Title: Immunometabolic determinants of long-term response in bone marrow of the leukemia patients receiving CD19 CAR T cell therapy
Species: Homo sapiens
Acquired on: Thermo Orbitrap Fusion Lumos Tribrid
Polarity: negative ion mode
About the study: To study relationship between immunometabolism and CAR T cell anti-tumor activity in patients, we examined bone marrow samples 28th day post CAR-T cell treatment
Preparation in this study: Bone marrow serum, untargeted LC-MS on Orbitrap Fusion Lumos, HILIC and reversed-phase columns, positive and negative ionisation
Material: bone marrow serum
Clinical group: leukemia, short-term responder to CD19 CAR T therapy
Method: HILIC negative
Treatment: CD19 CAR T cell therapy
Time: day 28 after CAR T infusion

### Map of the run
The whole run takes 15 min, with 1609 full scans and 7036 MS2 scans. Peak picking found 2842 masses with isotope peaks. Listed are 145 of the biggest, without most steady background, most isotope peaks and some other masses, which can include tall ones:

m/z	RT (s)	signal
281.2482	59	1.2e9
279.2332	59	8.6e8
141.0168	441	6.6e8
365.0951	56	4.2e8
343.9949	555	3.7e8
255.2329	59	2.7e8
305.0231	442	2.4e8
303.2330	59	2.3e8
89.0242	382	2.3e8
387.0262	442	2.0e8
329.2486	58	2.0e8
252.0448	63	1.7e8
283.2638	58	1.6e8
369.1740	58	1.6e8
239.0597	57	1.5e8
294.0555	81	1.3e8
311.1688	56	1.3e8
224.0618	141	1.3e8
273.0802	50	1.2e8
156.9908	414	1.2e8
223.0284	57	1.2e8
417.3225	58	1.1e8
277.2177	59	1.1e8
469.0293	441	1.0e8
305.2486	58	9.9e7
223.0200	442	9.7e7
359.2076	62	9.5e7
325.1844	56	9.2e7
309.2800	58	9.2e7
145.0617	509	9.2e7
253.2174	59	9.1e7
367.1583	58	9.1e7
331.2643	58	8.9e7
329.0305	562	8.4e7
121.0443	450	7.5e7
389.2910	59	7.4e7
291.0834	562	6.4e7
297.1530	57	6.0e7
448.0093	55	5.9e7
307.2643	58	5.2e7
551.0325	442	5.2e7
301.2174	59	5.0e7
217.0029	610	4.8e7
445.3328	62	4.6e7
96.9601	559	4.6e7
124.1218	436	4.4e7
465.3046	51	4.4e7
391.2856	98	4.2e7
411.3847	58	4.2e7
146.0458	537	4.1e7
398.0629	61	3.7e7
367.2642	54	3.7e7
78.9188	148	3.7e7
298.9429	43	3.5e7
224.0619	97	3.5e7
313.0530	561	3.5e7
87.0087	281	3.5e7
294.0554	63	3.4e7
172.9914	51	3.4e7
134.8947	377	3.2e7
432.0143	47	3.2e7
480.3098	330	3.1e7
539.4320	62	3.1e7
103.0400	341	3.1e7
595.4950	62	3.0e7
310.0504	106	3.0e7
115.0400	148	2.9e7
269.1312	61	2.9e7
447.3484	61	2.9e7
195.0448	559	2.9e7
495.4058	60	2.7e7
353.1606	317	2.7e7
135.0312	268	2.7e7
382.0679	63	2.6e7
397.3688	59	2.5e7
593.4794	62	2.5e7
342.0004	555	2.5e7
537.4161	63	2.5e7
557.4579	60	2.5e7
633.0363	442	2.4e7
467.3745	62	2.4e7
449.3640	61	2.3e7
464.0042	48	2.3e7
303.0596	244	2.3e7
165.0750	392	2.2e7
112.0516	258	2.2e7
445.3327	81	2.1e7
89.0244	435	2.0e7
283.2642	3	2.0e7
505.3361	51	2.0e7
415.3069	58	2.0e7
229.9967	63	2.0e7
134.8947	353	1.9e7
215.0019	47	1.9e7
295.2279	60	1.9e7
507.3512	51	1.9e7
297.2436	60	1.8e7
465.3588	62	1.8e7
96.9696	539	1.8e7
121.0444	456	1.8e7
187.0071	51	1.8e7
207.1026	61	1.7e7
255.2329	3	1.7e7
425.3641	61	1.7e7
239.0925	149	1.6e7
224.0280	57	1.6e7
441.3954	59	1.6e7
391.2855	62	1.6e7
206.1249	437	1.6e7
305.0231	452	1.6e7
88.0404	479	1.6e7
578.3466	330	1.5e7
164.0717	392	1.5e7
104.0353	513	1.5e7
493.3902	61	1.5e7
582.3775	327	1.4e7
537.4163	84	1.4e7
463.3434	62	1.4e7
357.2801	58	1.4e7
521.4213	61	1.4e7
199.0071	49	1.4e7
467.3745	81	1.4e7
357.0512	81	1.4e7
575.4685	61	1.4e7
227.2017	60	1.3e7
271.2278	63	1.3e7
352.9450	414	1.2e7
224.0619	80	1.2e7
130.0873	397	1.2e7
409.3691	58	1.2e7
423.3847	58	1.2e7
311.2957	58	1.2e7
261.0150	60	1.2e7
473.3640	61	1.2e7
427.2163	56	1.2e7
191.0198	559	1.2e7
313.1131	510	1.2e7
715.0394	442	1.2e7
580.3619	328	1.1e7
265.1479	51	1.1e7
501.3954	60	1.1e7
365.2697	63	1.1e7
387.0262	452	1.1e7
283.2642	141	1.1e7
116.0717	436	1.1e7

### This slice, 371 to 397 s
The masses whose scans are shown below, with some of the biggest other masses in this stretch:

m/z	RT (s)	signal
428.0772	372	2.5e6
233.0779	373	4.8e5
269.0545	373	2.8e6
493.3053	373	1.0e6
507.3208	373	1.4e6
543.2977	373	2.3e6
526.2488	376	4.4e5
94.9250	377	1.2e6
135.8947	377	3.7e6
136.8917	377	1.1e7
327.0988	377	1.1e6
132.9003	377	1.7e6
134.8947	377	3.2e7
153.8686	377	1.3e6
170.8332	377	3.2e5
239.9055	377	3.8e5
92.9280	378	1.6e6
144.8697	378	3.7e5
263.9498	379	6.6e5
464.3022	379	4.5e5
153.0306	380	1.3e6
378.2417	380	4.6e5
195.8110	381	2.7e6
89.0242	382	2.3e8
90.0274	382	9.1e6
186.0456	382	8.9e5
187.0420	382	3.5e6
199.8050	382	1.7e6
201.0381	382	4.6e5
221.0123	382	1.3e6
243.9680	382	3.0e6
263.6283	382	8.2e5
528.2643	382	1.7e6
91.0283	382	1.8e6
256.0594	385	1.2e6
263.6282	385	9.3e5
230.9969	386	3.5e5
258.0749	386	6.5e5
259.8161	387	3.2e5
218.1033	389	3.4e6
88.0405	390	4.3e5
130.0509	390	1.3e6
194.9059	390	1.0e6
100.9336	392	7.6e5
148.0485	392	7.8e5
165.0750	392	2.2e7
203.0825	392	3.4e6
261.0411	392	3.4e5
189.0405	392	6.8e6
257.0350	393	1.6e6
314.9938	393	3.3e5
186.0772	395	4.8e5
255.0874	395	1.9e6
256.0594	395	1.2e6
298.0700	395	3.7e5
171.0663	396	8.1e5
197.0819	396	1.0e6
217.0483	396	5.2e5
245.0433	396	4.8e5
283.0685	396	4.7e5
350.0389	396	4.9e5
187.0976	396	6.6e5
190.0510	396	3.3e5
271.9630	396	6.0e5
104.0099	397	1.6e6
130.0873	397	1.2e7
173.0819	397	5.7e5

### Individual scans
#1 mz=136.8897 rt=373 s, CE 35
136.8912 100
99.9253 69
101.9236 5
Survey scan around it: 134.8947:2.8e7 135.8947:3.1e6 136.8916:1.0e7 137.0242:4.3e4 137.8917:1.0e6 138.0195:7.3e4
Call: Likely inorganic or metal-containing ion. Estimated probability 0.80.

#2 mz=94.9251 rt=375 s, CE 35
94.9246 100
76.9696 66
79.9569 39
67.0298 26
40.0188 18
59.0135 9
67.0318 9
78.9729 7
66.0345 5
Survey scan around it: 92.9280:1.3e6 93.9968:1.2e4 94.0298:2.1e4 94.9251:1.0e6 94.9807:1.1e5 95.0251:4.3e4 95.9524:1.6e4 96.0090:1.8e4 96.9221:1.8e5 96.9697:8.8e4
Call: Likely inorganic or metal-containing ion. Estimated probability 0.80.

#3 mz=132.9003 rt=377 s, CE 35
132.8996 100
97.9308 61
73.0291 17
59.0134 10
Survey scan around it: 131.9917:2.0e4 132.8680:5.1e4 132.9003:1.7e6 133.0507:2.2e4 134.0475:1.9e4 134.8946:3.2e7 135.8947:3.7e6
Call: Unknown.

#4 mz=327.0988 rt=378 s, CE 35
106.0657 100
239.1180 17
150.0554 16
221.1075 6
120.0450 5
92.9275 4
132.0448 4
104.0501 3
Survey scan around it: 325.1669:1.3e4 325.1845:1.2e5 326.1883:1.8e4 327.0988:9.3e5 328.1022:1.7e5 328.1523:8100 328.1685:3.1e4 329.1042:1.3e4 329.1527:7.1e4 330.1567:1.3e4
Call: Tentative composition C17H15N2O5-. Estimated probability 0.51.
Peaks:
- 239.1180 C15H15N2O- loss of C2O4
- 221.1075 C15H13N2-
- 150.0554 C8H8NO2-
- 120.0450 C7H6NO-
- 106.0657 C7H8N-

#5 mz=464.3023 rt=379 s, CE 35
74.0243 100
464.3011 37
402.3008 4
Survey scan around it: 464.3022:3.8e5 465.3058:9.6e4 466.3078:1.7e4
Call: C26H42NO6-; most likely C26H43NO6 as [M-H]-. No structure assigned. Estimated probability 0.99.
Peaks:
- 464.3011 C26H42NO6- precursor
- 74.0243 C2H4NO2-
Structure candidates for C26H43NO6 [M-H]-, most likely first:
- glycohyocholic acid, CC(CCC(=O)NCC(=O)O)C1CCC2C3C(O)C(O)C4CC(O)CCC4(C)C3CCC12C 0.16
- glycocholic acid, CC(CCC(=O)NCC(=O)O)C1CCC2C3C(O)CC4CC(O)CCC4(C)C3CC(O)C12C 0.15
- CC(CCC(=O)NCC(=O)O)C1CCC2C3(O)CCC4CC(O)CCC4(C)C3CC(O)C12C 0.03
- not listed 0.66

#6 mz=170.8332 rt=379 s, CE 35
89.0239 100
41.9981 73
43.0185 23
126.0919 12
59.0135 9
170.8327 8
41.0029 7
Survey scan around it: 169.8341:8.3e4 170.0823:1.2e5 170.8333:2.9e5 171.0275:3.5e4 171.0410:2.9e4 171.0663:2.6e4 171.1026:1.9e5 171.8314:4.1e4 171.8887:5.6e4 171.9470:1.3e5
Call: No confident match or formula. The spectrum may be mixed.

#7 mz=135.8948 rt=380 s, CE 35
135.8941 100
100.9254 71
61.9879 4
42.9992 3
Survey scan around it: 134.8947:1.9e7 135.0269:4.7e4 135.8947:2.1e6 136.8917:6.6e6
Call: Likely inorganic or metal-containing ion. Estimated probability 0.80.

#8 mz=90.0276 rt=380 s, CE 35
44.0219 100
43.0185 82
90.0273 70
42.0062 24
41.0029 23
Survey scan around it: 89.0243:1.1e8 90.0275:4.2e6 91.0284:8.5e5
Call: Composition C3H5O3-; not identified further. The selected precursor is its M+1 isotope peak.

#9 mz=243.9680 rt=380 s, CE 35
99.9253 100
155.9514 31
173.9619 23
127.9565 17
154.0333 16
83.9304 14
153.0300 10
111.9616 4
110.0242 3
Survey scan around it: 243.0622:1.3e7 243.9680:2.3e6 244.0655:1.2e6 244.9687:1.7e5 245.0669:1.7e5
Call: Likely inorganic or metal-containing ion. Estimated probability 0.80.

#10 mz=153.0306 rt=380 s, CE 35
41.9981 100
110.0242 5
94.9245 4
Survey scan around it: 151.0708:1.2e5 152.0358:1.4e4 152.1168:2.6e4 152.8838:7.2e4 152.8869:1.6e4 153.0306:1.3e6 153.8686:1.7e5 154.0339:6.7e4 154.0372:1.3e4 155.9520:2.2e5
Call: Composition C6H5N2O3-; not identified further. Estimated probability 0.99.
Peaks:
- 110.0242 C5H4NO2- loss of HNCO
- 41.9981 CNO-

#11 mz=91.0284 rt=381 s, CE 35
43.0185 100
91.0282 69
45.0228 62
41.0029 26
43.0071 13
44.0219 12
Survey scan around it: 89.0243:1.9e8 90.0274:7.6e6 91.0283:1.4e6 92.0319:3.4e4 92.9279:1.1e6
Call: Precursor loses CH2O2 to 45.0228. By mass alone: 43.0185 C2H3O-.

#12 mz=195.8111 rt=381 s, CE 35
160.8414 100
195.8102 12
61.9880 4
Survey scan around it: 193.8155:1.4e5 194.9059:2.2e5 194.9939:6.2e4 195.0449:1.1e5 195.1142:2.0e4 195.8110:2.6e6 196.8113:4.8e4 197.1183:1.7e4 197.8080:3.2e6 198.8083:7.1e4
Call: Likely inorganic or metal-containing ion. A better scan would help confirm this. Estimated probability 0.72.

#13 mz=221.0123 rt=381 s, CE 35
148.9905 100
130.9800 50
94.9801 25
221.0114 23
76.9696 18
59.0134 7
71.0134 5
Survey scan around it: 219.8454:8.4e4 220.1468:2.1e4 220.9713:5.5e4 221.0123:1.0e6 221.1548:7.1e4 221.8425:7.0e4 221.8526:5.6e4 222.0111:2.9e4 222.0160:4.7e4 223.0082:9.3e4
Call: Likely metal adduct ion. Estimated probability 0.58.

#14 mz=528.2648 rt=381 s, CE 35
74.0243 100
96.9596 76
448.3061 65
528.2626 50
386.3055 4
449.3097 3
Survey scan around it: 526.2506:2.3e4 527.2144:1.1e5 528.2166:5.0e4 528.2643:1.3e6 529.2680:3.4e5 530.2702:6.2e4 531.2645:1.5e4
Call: [M-H]- of C26H43NO8S; a weak lead is CC(CCC(=O)NCC(=O)O)C1CCC2C3C(O)CC4CC(OS(=O)(=O)O)CCC4(C)C3CCC12C or something close to it. Estimated probability 0.51.
Peaks:
- 528.2626 C26H42NO8S- precursor
- 96.9596 HO4S-
- 74.0243 C2H4NO2-
Structure candidates for C26H43NO8S [M-H]-, most likely first:
- CC(CCC(=O)NCC(=O)O)C1CCC2C3C(O)CC4CC(OS(=O)(=O)O)CCC4(C)C3CCC12C 0.15
- glycochenodeoxycholic acid 7-sulfate, CC(CCC(=O)NCC(=O)O)C1CCC2C3C(OS(=O)(=O)O)CC4CC(O)CCC4(C)C3CCC12C 0.12
- glycodeoxycholic acid 3-sulfate, CC(CCC(=O)NCC(=O)O)C1CCC2C3CCC4CC(OS(=O)(=O)O)CCC4(C)C3CC(O)C12C 0.05
- not listed 0.68

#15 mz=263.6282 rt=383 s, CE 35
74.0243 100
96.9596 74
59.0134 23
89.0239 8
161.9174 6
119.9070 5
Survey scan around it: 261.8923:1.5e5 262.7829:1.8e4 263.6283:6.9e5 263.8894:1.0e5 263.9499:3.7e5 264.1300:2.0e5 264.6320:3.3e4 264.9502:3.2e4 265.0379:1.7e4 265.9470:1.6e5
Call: By mass alone: 59.0134 C2H3O2-.

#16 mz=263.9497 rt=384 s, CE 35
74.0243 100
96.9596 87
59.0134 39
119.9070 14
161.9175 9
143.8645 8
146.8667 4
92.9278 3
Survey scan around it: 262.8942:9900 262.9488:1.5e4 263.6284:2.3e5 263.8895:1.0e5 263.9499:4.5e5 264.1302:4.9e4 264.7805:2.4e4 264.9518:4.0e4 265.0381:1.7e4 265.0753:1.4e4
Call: Likely inorganic or metal-containing ion. A better scan would help confirm this. Estimated probability 0.78.

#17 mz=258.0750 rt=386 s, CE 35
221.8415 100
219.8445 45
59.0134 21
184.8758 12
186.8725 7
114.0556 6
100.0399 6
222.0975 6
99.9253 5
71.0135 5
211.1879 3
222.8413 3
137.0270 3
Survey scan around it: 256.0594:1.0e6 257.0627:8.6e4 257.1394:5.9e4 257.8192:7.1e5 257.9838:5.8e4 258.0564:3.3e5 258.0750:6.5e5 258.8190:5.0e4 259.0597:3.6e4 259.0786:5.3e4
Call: By mass alone: 114.0556 C5H8NO2-, 100.0399 C4H6NO2-, 71.0135 C3H3O2-, 59.0134 C2H3O2-. The spectrum may be mixed.

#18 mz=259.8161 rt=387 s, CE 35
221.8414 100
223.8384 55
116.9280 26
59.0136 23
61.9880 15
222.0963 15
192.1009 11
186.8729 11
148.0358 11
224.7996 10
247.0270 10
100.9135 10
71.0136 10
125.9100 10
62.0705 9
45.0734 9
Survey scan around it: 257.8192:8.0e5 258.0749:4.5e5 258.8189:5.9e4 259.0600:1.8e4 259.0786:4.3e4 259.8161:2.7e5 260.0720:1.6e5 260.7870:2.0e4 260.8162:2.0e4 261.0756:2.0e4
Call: Likely inorganic or metal-containing ion. A better scan would help confirm this. Estimated probability 0.78.

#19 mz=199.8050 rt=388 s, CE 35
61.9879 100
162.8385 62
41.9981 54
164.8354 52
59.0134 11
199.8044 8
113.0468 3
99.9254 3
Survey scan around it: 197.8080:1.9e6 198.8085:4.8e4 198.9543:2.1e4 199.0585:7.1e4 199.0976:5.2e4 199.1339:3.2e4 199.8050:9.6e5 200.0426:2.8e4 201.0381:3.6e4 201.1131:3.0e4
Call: Likely inorganic or metal-containing ion. Estimated probability 0.80.

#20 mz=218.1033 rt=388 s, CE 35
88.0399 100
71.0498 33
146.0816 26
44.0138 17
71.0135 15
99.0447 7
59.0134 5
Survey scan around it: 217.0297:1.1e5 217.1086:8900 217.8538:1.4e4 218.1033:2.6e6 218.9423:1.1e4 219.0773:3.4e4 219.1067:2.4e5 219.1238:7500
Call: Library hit: pantothenic acid; C9H17NO5; [M-H]-; OC(=O)CCNC(=O)C(O)C(C)(C)CO.
Peaks:
- 146.0816 C6H12NO3- loss of C3H4O2
- 99.0447 C5H7O2-
- 88.0399 C3H6NO2-
- 71.0498 C4H7O-
- 71.0135 C3H3O2-
- 59.0134 C2H3O2- acetate or sugar cross-ring ion
- 44.0138 CH2NO-

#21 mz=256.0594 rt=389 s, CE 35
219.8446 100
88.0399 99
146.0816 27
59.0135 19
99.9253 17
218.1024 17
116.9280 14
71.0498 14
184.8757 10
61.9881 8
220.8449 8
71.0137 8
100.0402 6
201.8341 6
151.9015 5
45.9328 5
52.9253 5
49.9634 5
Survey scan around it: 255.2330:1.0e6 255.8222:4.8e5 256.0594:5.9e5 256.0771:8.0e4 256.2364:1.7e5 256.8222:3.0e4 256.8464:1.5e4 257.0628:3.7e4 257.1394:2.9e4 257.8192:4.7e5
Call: Tentative composition C8H15ClNO6-. Estimated probability 0.87. Class: Organooxygen compounds. A better scan would help confirm this. The spectrum may be mixed.
Peaks:
- 146.0816 C6H12NO3-
- 100.0402 C4H6NO2-
- 88.0399 C3H6NO2-
- 71.0498 C4H7O-
- 71.0137 C3H3O2-
- 59.0135 C2H3O2-

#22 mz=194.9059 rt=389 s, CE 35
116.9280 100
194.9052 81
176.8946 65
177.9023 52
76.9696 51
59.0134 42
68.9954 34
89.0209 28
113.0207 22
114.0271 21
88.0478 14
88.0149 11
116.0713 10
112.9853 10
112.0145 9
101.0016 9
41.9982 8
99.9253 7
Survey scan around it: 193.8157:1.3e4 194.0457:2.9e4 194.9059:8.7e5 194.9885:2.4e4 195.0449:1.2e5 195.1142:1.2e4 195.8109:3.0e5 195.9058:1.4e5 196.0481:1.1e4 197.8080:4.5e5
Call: Likely iron adduct ion: FeC2H3O5S-. Estimated probability 0.79.

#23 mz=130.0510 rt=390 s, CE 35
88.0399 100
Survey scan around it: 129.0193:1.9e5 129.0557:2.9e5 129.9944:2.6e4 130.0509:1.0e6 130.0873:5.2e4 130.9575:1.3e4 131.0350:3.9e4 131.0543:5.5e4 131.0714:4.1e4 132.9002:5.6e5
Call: Composition C5H8NO3-; not identified further. Estimated probability 1.00.
Peaks:
- 88.0399 C3H6NO2- loss of C2H2O

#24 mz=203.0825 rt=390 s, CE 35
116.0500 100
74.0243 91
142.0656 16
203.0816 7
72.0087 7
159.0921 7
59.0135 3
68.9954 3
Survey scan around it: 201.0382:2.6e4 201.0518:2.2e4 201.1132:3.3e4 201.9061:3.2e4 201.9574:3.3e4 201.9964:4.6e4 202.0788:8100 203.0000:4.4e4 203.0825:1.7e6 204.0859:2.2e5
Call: Tryptophan, C11H12N2O2, [M-H]-, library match (level 2). SMILES c1cccc2[nH]cc(CC(N)C(=O)O)c12.
Peaks:
- 203.0816 C11H11N2O2- precursor
- 159.0921 C10H11N2- loss of CO2
- 142.0656 C10H8N- loss of CH3NO2
- 116.0500 C8H6N- loss of C3H5NO2
- 74.0243 C2H4NO2- glycinate
- 72.0087 C2H2NO2-

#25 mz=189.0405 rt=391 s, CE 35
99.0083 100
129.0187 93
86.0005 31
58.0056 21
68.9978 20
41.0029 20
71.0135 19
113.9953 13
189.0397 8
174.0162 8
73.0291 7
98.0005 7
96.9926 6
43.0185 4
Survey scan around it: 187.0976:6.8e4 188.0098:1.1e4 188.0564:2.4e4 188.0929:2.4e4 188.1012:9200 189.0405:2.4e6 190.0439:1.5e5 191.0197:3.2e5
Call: Composition C7H9O6-; not identified further. A better scan would help confirm this. Estimated probability 0.96.
Peaks:
- 189.0397 C7H9O6- precursor
- 129.0187 C5H5O4- loss of C2H4O2
- 113.9953 C4H2O4-•
- 99.0083 C4H3O3- loss of C3H6O3
- 96.9926 C4HO3- loss of C3H8O3
- 73.0291 C3H5O2-
- 71.0135 C3H3O2-
- 68.9978 C3HO2-
- 41.0029 C2HO-

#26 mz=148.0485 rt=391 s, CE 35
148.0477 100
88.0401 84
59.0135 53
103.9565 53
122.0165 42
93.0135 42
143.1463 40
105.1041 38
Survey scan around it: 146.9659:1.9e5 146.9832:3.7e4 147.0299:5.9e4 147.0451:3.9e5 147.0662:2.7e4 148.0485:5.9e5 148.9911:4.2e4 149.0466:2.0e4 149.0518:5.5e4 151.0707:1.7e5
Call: Tentative composition C9H7O2-. The selected precursor is its M+1 isotope peak.

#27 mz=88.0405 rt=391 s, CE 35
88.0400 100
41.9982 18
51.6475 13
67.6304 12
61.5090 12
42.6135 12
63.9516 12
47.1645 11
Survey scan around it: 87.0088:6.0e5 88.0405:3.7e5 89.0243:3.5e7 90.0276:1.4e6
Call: Elutes with scan 20, whose fragments include this mass, so it may be a piece formed before the scan. Without that clue: Composition C3H6NO2-; not identified further. A better scan would help confirm this.

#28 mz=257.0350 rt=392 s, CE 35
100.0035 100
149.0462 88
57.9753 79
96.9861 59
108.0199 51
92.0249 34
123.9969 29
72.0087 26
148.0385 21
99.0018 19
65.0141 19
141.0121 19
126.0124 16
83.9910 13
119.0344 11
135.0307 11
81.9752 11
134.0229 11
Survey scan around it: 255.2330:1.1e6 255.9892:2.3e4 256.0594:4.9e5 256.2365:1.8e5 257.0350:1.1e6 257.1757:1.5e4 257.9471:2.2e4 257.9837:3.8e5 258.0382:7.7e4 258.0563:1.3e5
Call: C8H9N4O4S-; most likely C8H10N4O4S as [M-H]-. No structure assigned. Estimated probability 0.99. Class: Carboxylic acids and derivatives.
Peaks:
- 149.0462 C6H5N4O-
- 148.0385 C6H4N4O-•
- 141.0121 C5H5N2OS-
- 135.0307 C5H3N4O-
- 126.0124 C4H4N3S-
- 123.9969 C4H2N3S-
- 119.0344 C4H7O4-
- 108.0199 C4H2N3O-
- 100.0035 C3H2NO3-
- 99.0018 C3H3N2S-
- 96.9861 C3HN2S-
- 92.0249 C4H2N3-
- 83.9910 C3H2NS-
- 81.9752 C3NS-
- 72.0087 C2H2NO2-
- 65.0141 C3HN2-
- 57.9753 CNS-
Structure candidates for C8H10N4O4S [M-H]-, most likely first:
- CON=C(C(=O)NCC(=O)O)c1csc(N)n1 (in silico) 0.16
- not listed 0.84

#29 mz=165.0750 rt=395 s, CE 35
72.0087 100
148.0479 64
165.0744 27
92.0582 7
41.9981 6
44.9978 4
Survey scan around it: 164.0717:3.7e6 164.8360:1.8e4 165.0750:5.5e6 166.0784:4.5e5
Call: Likely Phenylalanine, NC(Cc1ccccc1)C(=O)O (C9H11NO2, [M-H]-). The selected precursor is its M+1 isotope peak. Estimated probability 0.72.

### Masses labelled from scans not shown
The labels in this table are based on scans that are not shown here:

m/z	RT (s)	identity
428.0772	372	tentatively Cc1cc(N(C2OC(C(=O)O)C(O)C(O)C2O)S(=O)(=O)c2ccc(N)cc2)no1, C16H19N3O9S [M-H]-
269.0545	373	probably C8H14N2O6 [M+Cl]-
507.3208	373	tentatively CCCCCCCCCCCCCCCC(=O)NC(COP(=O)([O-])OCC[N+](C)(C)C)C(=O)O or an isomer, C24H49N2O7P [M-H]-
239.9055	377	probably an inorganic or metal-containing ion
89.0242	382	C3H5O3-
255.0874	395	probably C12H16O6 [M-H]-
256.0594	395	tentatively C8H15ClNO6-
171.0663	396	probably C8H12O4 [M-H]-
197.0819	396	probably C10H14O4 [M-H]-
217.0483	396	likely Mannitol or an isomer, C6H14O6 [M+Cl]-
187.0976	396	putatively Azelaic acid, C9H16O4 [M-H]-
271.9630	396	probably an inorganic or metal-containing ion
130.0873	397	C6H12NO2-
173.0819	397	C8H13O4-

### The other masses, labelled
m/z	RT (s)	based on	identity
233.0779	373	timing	probably [M-H]- of the molecule that gives 269.0545 (C8H14N2O6)
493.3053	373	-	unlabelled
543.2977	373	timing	probably [M+Cl]- of the molecule that gives 507.3208 (C24H49N2O7P)
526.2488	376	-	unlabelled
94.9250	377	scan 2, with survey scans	probably an isotope peak of 92.9280
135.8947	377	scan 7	probably an inorganic or metal-containing ion
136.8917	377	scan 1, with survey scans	probably an isotope peak of 134.8947
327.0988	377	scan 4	tentatively C17H15N2O5-
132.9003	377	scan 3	unlabelled
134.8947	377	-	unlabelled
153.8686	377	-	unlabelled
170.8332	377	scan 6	unlabelled
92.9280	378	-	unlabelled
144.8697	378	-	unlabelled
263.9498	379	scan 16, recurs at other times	probably an inorganic or metal-containing ion (perhaps background, or a peak's tail)
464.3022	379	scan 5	probably C26H43NO6 [M-H]-
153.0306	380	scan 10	C6H5N2O3-
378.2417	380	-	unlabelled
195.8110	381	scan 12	probably an inorganic or metal-containing ion
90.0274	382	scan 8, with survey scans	probably an isotope peak of 89.0242
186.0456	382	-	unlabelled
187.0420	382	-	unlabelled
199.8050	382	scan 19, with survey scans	probably an isotope peak of 197.8080
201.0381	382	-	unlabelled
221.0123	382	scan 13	probably a metal adduct ion
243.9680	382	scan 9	probably an inorganic or metal-containing ion
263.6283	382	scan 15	unlabelled
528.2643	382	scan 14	tentatively CC(CCC(=O)NCC(=O)O)C1CCC2C3C(O)CC4CC(OS(=O)(=O)O)CCC4(C)C3CCC12C or an isomer, C26H43NO8S [M-H]-
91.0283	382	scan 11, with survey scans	probably an isotope peak of 89.0242
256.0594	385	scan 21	tentatively C8H15ClNO6- (the spectrum may be mixed)
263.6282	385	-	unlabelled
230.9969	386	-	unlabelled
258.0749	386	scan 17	unlabelled
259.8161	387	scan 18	probably an inorganic or metal-containing ion
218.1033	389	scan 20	putatively pantothenic acid, C9H17NO5 [M-H]-
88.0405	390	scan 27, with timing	C3H6NO2-, probably an in-source fragment of the molecule that gives 218.1033 (putatively pantothenic acid)
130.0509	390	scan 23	C5H8NO3-
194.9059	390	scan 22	probably an iron adduct ion
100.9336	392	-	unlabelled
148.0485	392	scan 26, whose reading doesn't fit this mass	unlabelled
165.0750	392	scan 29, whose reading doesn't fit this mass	unlabelled
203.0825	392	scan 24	putatively Tryptophan, C11H12N2O2 [M-H]-
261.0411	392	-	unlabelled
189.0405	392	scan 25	probably C7H9O6-
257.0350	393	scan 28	probably C8H10N4O4S [M-H]-
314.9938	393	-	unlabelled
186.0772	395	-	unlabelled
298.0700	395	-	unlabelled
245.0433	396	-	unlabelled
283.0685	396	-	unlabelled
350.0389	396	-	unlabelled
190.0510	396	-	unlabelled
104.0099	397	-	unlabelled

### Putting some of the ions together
- At 373 s, 2 masses probably come from one molecule, tentatively CCCCCCCCCCCCCCCC(=O)NC(COP(=O)([O-])OCC[N+](C)(C)C)C(=O)O or an isomer (C24H49N2O7P): 507.3208 [M-H]- and 543.2977 [M+Cl]-.
- At 373 s, 2 masses probably come from one molecule, C8H14N2O6: 269.0545 [M+Cl]- and 233.0779 [M-H]-.
- At 389 s, 2 masses probably come from one molecule, putatively pantothenic acid (C9H17NO5): 218.1033 [M-H]- and 88.0405 fragment.